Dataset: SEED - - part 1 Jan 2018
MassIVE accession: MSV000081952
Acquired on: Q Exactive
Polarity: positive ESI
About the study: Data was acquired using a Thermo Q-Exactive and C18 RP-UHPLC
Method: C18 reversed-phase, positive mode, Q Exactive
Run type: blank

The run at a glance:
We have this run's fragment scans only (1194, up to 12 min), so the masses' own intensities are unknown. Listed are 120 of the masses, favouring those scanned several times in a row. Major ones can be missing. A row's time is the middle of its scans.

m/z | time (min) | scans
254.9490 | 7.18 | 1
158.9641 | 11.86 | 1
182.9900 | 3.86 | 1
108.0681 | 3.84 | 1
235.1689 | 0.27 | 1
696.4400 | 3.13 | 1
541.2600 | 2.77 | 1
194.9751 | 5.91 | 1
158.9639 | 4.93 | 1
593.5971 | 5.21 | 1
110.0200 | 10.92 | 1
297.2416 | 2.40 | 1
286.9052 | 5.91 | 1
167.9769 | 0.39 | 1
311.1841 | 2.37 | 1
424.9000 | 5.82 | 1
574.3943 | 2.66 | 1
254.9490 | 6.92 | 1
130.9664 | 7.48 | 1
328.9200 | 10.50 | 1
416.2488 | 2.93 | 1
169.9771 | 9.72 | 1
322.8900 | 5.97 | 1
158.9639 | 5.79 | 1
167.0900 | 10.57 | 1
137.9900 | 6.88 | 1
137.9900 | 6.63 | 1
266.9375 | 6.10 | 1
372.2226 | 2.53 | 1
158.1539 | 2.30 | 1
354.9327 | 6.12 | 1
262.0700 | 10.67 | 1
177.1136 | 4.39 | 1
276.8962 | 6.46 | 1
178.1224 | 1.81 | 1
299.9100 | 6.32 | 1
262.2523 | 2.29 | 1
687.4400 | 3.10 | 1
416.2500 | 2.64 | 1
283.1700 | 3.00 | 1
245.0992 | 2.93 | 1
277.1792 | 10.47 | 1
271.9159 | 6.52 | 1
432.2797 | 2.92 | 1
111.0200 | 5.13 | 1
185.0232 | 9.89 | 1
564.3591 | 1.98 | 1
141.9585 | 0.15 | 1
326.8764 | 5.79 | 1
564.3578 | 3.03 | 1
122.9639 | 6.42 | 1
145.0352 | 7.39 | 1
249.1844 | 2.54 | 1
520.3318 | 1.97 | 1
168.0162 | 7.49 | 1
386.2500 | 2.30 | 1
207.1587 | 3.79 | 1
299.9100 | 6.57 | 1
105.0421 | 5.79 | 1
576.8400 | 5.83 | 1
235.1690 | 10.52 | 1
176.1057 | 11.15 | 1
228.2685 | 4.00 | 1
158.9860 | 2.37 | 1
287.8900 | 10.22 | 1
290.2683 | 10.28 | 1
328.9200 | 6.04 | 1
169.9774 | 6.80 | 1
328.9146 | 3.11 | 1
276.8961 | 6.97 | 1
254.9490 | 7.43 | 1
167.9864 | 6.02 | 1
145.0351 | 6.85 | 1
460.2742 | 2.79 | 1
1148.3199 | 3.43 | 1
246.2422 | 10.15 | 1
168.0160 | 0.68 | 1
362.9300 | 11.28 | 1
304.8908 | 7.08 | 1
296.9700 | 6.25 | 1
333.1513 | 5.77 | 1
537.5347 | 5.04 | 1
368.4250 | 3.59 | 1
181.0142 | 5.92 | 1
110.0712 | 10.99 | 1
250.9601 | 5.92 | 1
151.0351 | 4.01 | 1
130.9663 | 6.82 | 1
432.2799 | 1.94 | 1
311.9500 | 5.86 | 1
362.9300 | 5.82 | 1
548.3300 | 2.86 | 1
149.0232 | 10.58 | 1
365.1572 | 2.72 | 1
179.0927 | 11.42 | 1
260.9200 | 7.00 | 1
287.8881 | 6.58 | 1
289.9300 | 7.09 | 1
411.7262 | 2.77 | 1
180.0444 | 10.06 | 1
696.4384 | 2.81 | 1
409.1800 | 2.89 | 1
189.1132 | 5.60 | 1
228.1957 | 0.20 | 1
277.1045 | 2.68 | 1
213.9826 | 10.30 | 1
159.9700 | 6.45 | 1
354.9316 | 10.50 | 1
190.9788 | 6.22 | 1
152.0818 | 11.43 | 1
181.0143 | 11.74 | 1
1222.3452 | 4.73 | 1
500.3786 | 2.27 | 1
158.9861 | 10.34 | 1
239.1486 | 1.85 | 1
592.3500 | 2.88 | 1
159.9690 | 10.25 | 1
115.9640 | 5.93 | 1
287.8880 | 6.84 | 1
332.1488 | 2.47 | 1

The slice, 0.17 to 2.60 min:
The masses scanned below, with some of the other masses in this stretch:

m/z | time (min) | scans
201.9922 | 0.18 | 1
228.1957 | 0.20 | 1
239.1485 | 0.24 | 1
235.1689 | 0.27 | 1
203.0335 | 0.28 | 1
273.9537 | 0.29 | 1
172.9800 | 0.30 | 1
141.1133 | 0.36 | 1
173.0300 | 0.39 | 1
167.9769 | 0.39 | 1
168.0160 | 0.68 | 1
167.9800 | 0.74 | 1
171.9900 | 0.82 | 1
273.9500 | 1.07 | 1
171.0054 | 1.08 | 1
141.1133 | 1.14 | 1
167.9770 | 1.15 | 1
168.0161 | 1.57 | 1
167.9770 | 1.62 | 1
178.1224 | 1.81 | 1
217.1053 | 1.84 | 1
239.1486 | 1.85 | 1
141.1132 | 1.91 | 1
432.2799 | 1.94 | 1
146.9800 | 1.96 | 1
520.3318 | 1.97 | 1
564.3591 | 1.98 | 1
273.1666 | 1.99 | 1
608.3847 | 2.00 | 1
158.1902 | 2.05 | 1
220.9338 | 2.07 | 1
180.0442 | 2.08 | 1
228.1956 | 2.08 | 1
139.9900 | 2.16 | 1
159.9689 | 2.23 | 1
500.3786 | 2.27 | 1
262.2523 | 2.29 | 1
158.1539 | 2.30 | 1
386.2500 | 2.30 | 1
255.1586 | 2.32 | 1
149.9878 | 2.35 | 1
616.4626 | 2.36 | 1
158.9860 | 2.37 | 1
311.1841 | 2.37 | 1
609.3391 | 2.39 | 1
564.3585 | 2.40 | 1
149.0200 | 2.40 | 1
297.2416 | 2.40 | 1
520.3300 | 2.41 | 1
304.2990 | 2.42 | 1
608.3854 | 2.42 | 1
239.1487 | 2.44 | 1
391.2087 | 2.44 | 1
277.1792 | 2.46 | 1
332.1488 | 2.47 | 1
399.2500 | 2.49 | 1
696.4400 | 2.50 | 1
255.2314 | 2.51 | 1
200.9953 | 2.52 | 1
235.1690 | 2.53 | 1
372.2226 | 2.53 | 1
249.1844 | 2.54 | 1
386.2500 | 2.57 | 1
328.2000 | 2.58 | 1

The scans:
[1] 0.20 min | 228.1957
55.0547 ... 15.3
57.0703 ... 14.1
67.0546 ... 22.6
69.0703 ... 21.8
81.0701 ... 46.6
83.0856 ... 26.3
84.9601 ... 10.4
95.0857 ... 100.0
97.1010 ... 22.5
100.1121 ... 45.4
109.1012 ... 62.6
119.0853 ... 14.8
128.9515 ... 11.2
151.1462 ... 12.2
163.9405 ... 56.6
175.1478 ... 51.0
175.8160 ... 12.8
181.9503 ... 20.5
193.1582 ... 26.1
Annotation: C13H26NO2+; most likely C13H25NO2 as [M+H]+. No structure assigned.
Peak formulas, by exact mass: 55.0547: C4H7+; 57.0703: C4H9+; 67.0546: C5H7+; 69.0703: C5H9+; 81.0701: C6H9+; 83.0856: C6H11+; 95.0857: C7H11+; 97.1010: C7H13+; 100.1121: C6H14N+; 109.1012: C8H13+; 119.0853: C9H11+; 175.1478: C13H19+ loss of 2 H2O + NH3; 193.1582: C13H21O+ loss of H2O + NH3

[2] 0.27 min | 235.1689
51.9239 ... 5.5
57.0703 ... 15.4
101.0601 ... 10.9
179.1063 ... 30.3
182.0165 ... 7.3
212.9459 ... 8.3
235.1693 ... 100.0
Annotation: [M+H]+ of C15H22O2; best candidate, uncertain: 3,5-Ditert-butyl-4-hydroxybenzaldehyde, CC(C)(C)c1cc(C=O)cc(C(C)(C)C)c1O.
Candidates for C15H22O2 [M+H]+, with the chance of each: 3,5-Ditert-butyl-4-hydroxybenzaldehyde, CC(C)(C)c1cc(C=O)cc(C(C)(C)C)c1O: 69%; 3,5-Di-tert-butylsalicylaldehyde, CC(C)(C)c1cc(C=O)c(O)c(C(C)(C)C)c1: 7%; none of these: 24%
Peak formulas, by exact mass: 57.0703: C4H9+; 101.0601: C5H9O2+; 179.1063: C11H15O2+ loss of C4H8; 235.1693: C15H23O2+ precursor

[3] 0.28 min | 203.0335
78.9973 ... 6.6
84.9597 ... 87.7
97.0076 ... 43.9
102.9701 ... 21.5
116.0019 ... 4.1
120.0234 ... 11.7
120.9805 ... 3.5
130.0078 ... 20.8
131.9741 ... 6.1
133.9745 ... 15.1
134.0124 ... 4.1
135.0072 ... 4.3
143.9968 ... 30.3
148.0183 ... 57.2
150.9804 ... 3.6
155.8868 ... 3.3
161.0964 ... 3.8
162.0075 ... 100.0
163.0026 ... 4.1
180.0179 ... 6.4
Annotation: Reads as calcium adduct ion (CaC5H11N2O4+).

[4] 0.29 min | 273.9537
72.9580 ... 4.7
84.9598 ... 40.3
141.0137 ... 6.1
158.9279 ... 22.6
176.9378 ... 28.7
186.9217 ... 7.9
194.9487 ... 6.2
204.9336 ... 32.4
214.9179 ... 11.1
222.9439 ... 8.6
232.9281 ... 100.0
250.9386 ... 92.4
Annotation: Reads as inorganic or metal-containing ion.

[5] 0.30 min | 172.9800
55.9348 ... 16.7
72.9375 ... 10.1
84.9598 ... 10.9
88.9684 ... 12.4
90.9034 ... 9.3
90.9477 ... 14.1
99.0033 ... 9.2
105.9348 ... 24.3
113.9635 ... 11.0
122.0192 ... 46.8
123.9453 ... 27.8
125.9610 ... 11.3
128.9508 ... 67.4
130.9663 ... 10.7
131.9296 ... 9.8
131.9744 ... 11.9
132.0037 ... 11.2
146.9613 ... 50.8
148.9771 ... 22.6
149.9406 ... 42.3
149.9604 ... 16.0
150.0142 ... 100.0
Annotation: Reads as inorganic or metal-containing ion.

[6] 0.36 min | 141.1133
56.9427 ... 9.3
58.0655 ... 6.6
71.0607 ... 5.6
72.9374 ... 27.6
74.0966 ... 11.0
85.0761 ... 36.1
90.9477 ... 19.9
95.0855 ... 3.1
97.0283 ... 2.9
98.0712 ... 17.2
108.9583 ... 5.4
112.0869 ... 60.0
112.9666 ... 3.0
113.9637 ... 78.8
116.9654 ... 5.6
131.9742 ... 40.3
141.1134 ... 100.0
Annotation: Ion formula C6H13N4+; adduct and structure open.

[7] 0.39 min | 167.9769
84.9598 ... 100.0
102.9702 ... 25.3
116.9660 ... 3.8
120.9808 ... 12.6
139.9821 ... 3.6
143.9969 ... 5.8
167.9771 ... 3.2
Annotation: Reads as inorganic or metal-containing ion.

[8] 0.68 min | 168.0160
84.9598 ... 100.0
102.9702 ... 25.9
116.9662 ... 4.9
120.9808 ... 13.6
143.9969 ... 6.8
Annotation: Reads as inorganic or metal-containing ion.

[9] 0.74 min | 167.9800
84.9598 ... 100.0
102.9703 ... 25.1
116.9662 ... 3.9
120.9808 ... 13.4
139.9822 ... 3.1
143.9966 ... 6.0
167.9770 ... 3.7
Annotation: Reads as inorganic or metal-containing ion.

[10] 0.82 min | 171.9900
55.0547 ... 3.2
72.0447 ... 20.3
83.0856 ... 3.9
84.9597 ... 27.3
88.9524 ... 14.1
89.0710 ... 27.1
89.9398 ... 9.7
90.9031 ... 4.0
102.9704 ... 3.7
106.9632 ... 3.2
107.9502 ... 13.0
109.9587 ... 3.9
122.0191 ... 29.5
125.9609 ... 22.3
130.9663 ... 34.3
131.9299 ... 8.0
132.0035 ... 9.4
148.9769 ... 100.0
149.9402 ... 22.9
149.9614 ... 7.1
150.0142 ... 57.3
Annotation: Reads as iron adduct ion (FeC2H9N2O2Na+).

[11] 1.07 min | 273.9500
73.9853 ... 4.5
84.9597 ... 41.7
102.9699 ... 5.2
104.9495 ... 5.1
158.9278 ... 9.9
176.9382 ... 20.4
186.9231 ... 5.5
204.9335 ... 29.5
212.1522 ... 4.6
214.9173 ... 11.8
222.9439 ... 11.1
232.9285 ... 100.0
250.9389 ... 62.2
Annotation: Reads as inorganic or metal-containing ion.

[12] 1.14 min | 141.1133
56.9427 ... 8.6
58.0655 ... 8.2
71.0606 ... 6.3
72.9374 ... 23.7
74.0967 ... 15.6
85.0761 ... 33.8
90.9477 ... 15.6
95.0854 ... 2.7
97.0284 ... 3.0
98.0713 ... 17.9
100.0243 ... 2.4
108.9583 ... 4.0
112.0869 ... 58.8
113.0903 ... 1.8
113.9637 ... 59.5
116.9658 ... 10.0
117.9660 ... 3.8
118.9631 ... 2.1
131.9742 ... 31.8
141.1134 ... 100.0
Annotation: Ion formula C6H13N4+; adduct and structure open.

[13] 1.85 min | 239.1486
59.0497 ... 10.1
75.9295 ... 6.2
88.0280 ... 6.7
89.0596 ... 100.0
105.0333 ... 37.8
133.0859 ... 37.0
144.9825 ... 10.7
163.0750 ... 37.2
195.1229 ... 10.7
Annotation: [M+H]+ of C10H22O6; best candidate, uncertain: pentaethylene glycol, OCCOCCOCCOCCOCCO.
Candidates for C10H22O6 [M+H]+, with the chance of each: pentaethylene glycol, OCCOCCOCCOCCOCCO: 52%; none of these: 48%
Peak formulas, by exact mass: 59.0497: C3H7O+; 89.0596: C4H9O2+; 105.0333: C7H5O+; 133.0859: C6H13O3+; 195.1229: C8H19O5+ loss of C2H4O

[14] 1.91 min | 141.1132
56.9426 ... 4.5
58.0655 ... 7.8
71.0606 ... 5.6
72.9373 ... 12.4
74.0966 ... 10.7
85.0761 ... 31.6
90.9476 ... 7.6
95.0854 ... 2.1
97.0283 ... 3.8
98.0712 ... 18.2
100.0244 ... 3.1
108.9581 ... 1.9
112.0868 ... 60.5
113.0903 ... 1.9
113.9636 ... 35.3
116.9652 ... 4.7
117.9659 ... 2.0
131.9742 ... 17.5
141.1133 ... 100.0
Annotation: Tentatively 1,3,5,7-tetrazatricyclo[5.1.1.13,5]decane, C1N2CN1CN1CN(C1)C2 or a related isomer (C6H12N4, [M+H]+).
Peak formulas, by exact mass: 58.0655: C3H8N+ loss of C3H5N3; 71.0606: C3H7N2+ loss of C3H6N2; 74.0966: C4H12N+ loss of C2HN3; 85.0761: C4H9N2+ loss of C2H4N2; 98.0712: C4H8N3+ loss of C2H5N; 112.0868: C5H10N3+ loss of CH3N; 141.1133: C6H13N4+ precursor

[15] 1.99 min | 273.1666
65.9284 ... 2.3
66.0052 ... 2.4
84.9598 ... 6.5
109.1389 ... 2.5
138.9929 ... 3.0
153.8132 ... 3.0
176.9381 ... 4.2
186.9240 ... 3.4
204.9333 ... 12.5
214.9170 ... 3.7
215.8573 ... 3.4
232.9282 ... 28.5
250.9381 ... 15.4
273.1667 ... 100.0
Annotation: Reads as inorganic or metal-containing ion.

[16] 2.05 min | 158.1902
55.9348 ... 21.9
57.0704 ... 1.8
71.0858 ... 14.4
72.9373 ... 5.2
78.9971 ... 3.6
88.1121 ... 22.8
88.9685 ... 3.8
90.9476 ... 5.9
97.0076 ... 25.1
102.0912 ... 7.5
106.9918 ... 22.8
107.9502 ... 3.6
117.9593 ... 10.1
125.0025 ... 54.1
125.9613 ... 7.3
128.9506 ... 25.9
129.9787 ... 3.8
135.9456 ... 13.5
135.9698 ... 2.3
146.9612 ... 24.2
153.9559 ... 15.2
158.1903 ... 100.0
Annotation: Best ion formula, uncertain: C10H24N+. The call may need more than this one scan. Some main peaks are unassigned, so the spectrum may be mixed.

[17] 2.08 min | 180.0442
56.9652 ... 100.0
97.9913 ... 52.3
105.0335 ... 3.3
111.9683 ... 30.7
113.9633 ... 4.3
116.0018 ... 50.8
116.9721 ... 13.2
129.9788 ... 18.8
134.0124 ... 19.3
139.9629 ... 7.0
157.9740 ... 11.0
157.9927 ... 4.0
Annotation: Reads as calcium adduct ion (CaC6H10N3O+).

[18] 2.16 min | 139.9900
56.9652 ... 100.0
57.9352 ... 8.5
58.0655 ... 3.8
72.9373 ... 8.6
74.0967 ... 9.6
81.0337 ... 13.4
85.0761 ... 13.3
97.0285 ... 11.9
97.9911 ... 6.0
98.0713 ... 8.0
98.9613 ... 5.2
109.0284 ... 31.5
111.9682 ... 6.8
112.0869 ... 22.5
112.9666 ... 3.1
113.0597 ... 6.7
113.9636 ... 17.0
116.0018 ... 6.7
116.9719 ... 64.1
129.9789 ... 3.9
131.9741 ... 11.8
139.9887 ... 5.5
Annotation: Unassigned.

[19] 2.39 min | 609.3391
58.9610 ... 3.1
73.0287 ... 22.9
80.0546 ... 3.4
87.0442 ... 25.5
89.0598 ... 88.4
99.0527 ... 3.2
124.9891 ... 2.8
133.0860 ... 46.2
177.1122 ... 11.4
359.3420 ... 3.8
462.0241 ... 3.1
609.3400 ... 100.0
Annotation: [M+Na]+ of C34H50O8, probably Cc1cc(CCC(=O)OCCOCCOCCOC(=O)CCc2cc(C)c(O)c(C(C)(C)C)c2)cc(C(C)(C)C)c1O. Another ion of the same compound would help confirm this.
Peak formulas, by exact mass: 73.0287: C3H5O2+; 87.0442: C4H7O2+; 609.3400: C34H50NaO8+ precursor

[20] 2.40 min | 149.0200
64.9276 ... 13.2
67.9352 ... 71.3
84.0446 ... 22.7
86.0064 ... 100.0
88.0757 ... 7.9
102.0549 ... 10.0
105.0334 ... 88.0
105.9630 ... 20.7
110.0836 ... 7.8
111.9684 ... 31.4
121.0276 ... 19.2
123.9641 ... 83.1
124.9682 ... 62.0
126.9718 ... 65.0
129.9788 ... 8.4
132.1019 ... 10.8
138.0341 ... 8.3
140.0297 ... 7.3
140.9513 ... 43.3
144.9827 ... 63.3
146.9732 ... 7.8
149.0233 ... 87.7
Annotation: Unassigned.

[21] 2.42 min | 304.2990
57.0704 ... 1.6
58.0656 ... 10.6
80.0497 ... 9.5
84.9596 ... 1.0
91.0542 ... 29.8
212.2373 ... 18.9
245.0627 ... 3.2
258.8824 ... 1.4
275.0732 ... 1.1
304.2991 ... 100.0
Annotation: Tentatively Benzododecinium, CCCCCCCCCCCC[N+](C)(C)Cc1ccccc1 or a related isomer (C21H38N, [M]+).
Peak formulas, by exact mass: 57.0704: C4H9+; 58.0656: C3H8N+; 80.0497: C5H6N+; 91.0542: C7H7+; 212.2373: C14H30N+ loss of C7H8; 304.2991: C21H38N+ precursor

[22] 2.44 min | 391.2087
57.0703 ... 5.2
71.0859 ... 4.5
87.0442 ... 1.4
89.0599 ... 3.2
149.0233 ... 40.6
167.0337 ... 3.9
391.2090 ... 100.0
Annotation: Tentative formulas, best first: C20H32NaO6+ 0.15. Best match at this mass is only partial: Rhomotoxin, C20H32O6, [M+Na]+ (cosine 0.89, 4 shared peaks).

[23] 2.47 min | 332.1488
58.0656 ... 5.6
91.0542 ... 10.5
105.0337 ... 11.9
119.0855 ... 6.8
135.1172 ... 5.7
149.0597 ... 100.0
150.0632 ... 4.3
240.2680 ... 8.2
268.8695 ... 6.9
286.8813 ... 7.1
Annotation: Likely Diethylene glycol dibenzoate, O=C(OCCOCCOC(=O)c1ccccc1)c1ccccc1 or a close isomer (C18H18O5, [M+NH4]+). Class: Benzene and substituted derivatives.
Candidates for C18H18O5 [M+NH4]+, with the chance of each: Diethylene glycol dibenzoate, O=C(OCCOCCOC(=O)c1ccccc1)c1ccccc1: 46%; none of these: 54%
Peak formulas, by exact mass: 91.0542: C7H7+; 105.0337: C7H5O+; 119.0855: C9H11+; 135.1172: C10H15+; 149.0597: C9H9O2+

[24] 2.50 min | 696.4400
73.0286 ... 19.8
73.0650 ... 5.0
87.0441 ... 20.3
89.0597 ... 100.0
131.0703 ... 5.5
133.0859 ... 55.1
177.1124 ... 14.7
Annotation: [M+NH4]+ of C30H62O16, probably HO-PEG15-OH, OCCOCCOCCOCCOCCOCCOCCOCCOCCOCCOCCOCCOCCOCCOCCO. Class: Organooxygen compounds.
Candidates for C30H62O16 [M+NH4]+, with the chance of each: HO-PEG15-OH, OCCOCCOCCOCCOCCOCCOCCOCCOCCOCCOCCOCCOCCOCCOCCO: 87%; none of these: 13%
Peak formulas, by exact mass: 73.0286: C3H5O2+; 73.0650: C4H9O+; 87.0441: C4H7O2+; 89.0597: C4H9O2+ from *CCOCCO; 131.0703: C6H11O3+; 133.0859: C6H13O3+ from *CCOCCOCCO; 177.1124: C8H17O4+ from *CCOCCOCCOCCO

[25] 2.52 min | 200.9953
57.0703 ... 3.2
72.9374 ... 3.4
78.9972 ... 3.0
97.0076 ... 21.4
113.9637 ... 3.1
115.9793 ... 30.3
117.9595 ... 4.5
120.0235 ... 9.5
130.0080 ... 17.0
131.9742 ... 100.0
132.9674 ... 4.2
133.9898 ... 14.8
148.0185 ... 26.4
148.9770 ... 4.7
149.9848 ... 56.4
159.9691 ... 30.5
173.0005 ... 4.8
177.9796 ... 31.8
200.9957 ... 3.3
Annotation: Reads as inorganic or metal-containing ion.

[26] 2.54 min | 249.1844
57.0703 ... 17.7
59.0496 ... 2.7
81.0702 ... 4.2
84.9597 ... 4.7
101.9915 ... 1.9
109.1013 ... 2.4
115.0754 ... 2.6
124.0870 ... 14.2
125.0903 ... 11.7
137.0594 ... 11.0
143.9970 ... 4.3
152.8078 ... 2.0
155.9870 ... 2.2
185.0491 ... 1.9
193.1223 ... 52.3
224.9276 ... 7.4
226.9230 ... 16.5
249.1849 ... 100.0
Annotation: [M+H]+ of C16H24O2; best candidate, uncertain: 3',5'-Bis(tert-butyl)-4'-hydroxyacetophenone, CC(=O)c1cc(C(C)(C)C)c(O)c(C(C)(C)C)c1.
Candidates for C16H24O2 [M+H]+, with the chance of each: 3',5'-Bis(tert-butyl)-4'-hydroxyacetophenone, CC(=O)c1cc(C(C)(C)C)c(O)c(C(C)(C)C)c1: 58%; none of these: 42%
Peak formulas, by exact mass: 57.0703: C4H9+; 59.0496: C3H7O+; 81.0702: C6H9+; 109.1013: C8H13+; 115.0754: C6H11O2+; 137.0594: C8H9O2+; 193.1223: C12H17O2+ loss of C4H8; 249.1849: C16H25O2+ precursor

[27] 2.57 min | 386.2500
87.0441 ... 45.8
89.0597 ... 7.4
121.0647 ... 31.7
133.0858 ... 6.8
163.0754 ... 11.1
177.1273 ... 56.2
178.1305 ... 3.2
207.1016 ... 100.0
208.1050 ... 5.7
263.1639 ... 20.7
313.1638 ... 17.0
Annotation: Unknown.

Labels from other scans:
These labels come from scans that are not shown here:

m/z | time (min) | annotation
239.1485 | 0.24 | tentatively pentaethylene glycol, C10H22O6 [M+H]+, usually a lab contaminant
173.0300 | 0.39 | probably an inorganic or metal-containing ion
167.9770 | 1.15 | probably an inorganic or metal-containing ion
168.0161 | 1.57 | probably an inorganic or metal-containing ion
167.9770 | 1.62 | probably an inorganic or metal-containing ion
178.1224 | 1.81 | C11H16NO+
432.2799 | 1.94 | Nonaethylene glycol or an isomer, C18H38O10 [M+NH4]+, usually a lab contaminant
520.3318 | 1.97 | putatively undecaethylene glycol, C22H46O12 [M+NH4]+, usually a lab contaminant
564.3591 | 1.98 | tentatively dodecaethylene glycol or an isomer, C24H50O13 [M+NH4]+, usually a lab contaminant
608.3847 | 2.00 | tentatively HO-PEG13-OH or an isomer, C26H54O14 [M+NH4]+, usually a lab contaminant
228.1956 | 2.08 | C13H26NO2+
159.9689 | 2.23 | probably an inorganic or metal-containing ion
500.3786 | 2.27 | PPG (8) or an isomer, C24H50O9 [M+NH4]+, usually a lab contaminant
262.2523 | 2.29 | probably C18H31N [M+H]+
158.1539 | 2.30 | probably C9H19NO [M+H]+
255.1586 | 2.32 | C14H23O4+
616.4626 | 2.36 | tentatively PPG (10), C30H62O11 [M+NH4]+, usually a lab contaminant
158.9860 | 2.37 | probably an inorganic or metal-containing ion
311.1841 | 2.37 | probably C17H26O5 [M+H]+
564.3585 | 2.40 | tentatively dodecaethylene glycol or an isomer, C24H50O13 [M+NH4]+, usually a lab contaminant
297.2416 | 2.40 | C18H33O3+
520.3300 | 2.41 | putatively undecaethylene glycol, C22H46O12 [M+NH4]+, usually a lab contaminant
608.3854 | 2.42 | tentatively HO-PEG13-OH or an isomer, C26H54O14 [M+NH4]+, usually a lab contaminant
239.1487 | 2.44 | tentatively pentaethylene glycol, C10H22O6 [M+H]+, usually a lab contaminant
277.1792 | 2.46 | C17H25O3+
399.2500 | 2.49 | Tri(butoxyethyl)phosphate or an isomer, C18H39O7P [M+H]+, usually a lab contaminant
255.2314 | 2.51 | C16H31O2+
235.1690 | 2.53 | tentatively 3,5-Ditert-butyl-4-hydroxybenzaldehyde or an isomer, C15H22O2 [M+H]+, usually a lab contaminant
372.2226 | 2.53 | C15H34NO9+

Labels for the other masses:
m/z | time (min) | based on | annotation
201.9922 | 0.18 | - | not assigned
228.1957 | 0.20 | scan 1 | probably C13H25NO2 [M+H]+
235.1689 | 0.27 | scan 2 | tentatively 3,5-Ditert-butyl-4-hydroxybenzaldehyde, C15H22O2 [M+H]+, usually a lab contaminant
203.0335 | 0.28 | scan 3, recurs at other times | probably a calcium adduct ion (perhaps background, or a peak's tail)
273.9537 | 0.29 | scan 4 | probably an inorganic or metal-containing ion
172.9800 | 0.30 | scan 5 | probably an inorganic or metal-containing ion
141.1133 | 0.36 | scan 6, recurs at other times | probably C6H13N4+ (perhaps background, or a peak's tail)
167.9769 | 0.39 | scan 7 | probably an inorganic or metal-containing ion
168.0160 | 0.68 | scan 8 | probably an inorganic or metal-containing ion
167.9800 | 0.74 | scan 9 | probably an inorganic or metal-containing ion
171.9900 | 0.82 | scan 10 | probably an iron adduct ion
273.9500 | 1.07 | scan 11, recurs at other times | probably an inorganic or metal-containing ion (perhaps background, or a peak's tail)
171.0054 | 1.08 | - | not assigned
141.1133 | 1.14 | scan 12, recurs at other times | probably C6H13N4+ (perhaps background, or a peak's tail)
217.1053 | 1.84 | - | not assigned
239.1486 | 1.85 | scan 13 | tentatively pentaethylene glycol, C10H22O6 [M+H]+, usually a lab contaminant
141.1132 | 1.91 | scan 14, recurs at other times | tentatively 1,3,5,7-tetrazatricyclo[5.1.1.13,5]decane or an isomer, C6H12N4 [M+H]+, usually a lab contaminant (perhaps background, or a peak's tail)
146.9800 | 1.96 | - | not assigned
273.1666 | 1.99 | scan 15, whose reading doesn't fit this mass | not assigned
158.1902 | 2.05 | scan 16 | tentatively C10H24N+ (the spectrum may be mixed)
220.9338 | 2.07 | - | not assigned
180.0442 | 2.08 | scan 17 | probably a calcium adduct ion
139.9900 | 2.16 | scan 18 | not assigned
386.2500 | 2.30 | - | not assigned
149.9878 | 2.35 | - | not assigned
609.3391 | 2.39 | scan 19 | likely Cc1cc(CCC(=O)OCCOCCOCCOC(=O)CCc2cc(C)c(O)c(C(C)(C)C)c2)cc(C(C)(C)C)c1O, C34H50O8 [M+Na]+, usually a lab contaminant
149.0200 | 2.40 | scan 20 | not assigned
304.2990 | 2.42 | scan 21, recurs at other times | tentatively Benzododecinium or an isomer, C21H38N [M]+, usually a lab contaminant (perhaps background, or a peak's tail)
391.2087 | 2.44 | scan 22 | not assigned
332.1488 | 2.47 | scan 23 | likely Diethylene glycol dibenzoate or an isomer, C18H18O5 [M+NH4]+, usually a lab contaminant
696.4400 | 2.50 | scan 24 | likely HO-PEG15-OH, C30H62O16 [M+NH4]+, usually a lab contaminant
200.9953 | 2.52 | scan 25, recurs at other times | probably an inorganic or metal-containing ion (perhaps background, or a peak's tail)
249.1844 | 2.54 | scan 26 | tentatively 3',5'-Bis(tert-butyl)-4'-hydroxyacetophenone, C16H24O2 [M+H]+, usually a lab contaminant
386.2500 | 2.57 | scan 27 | not assigned
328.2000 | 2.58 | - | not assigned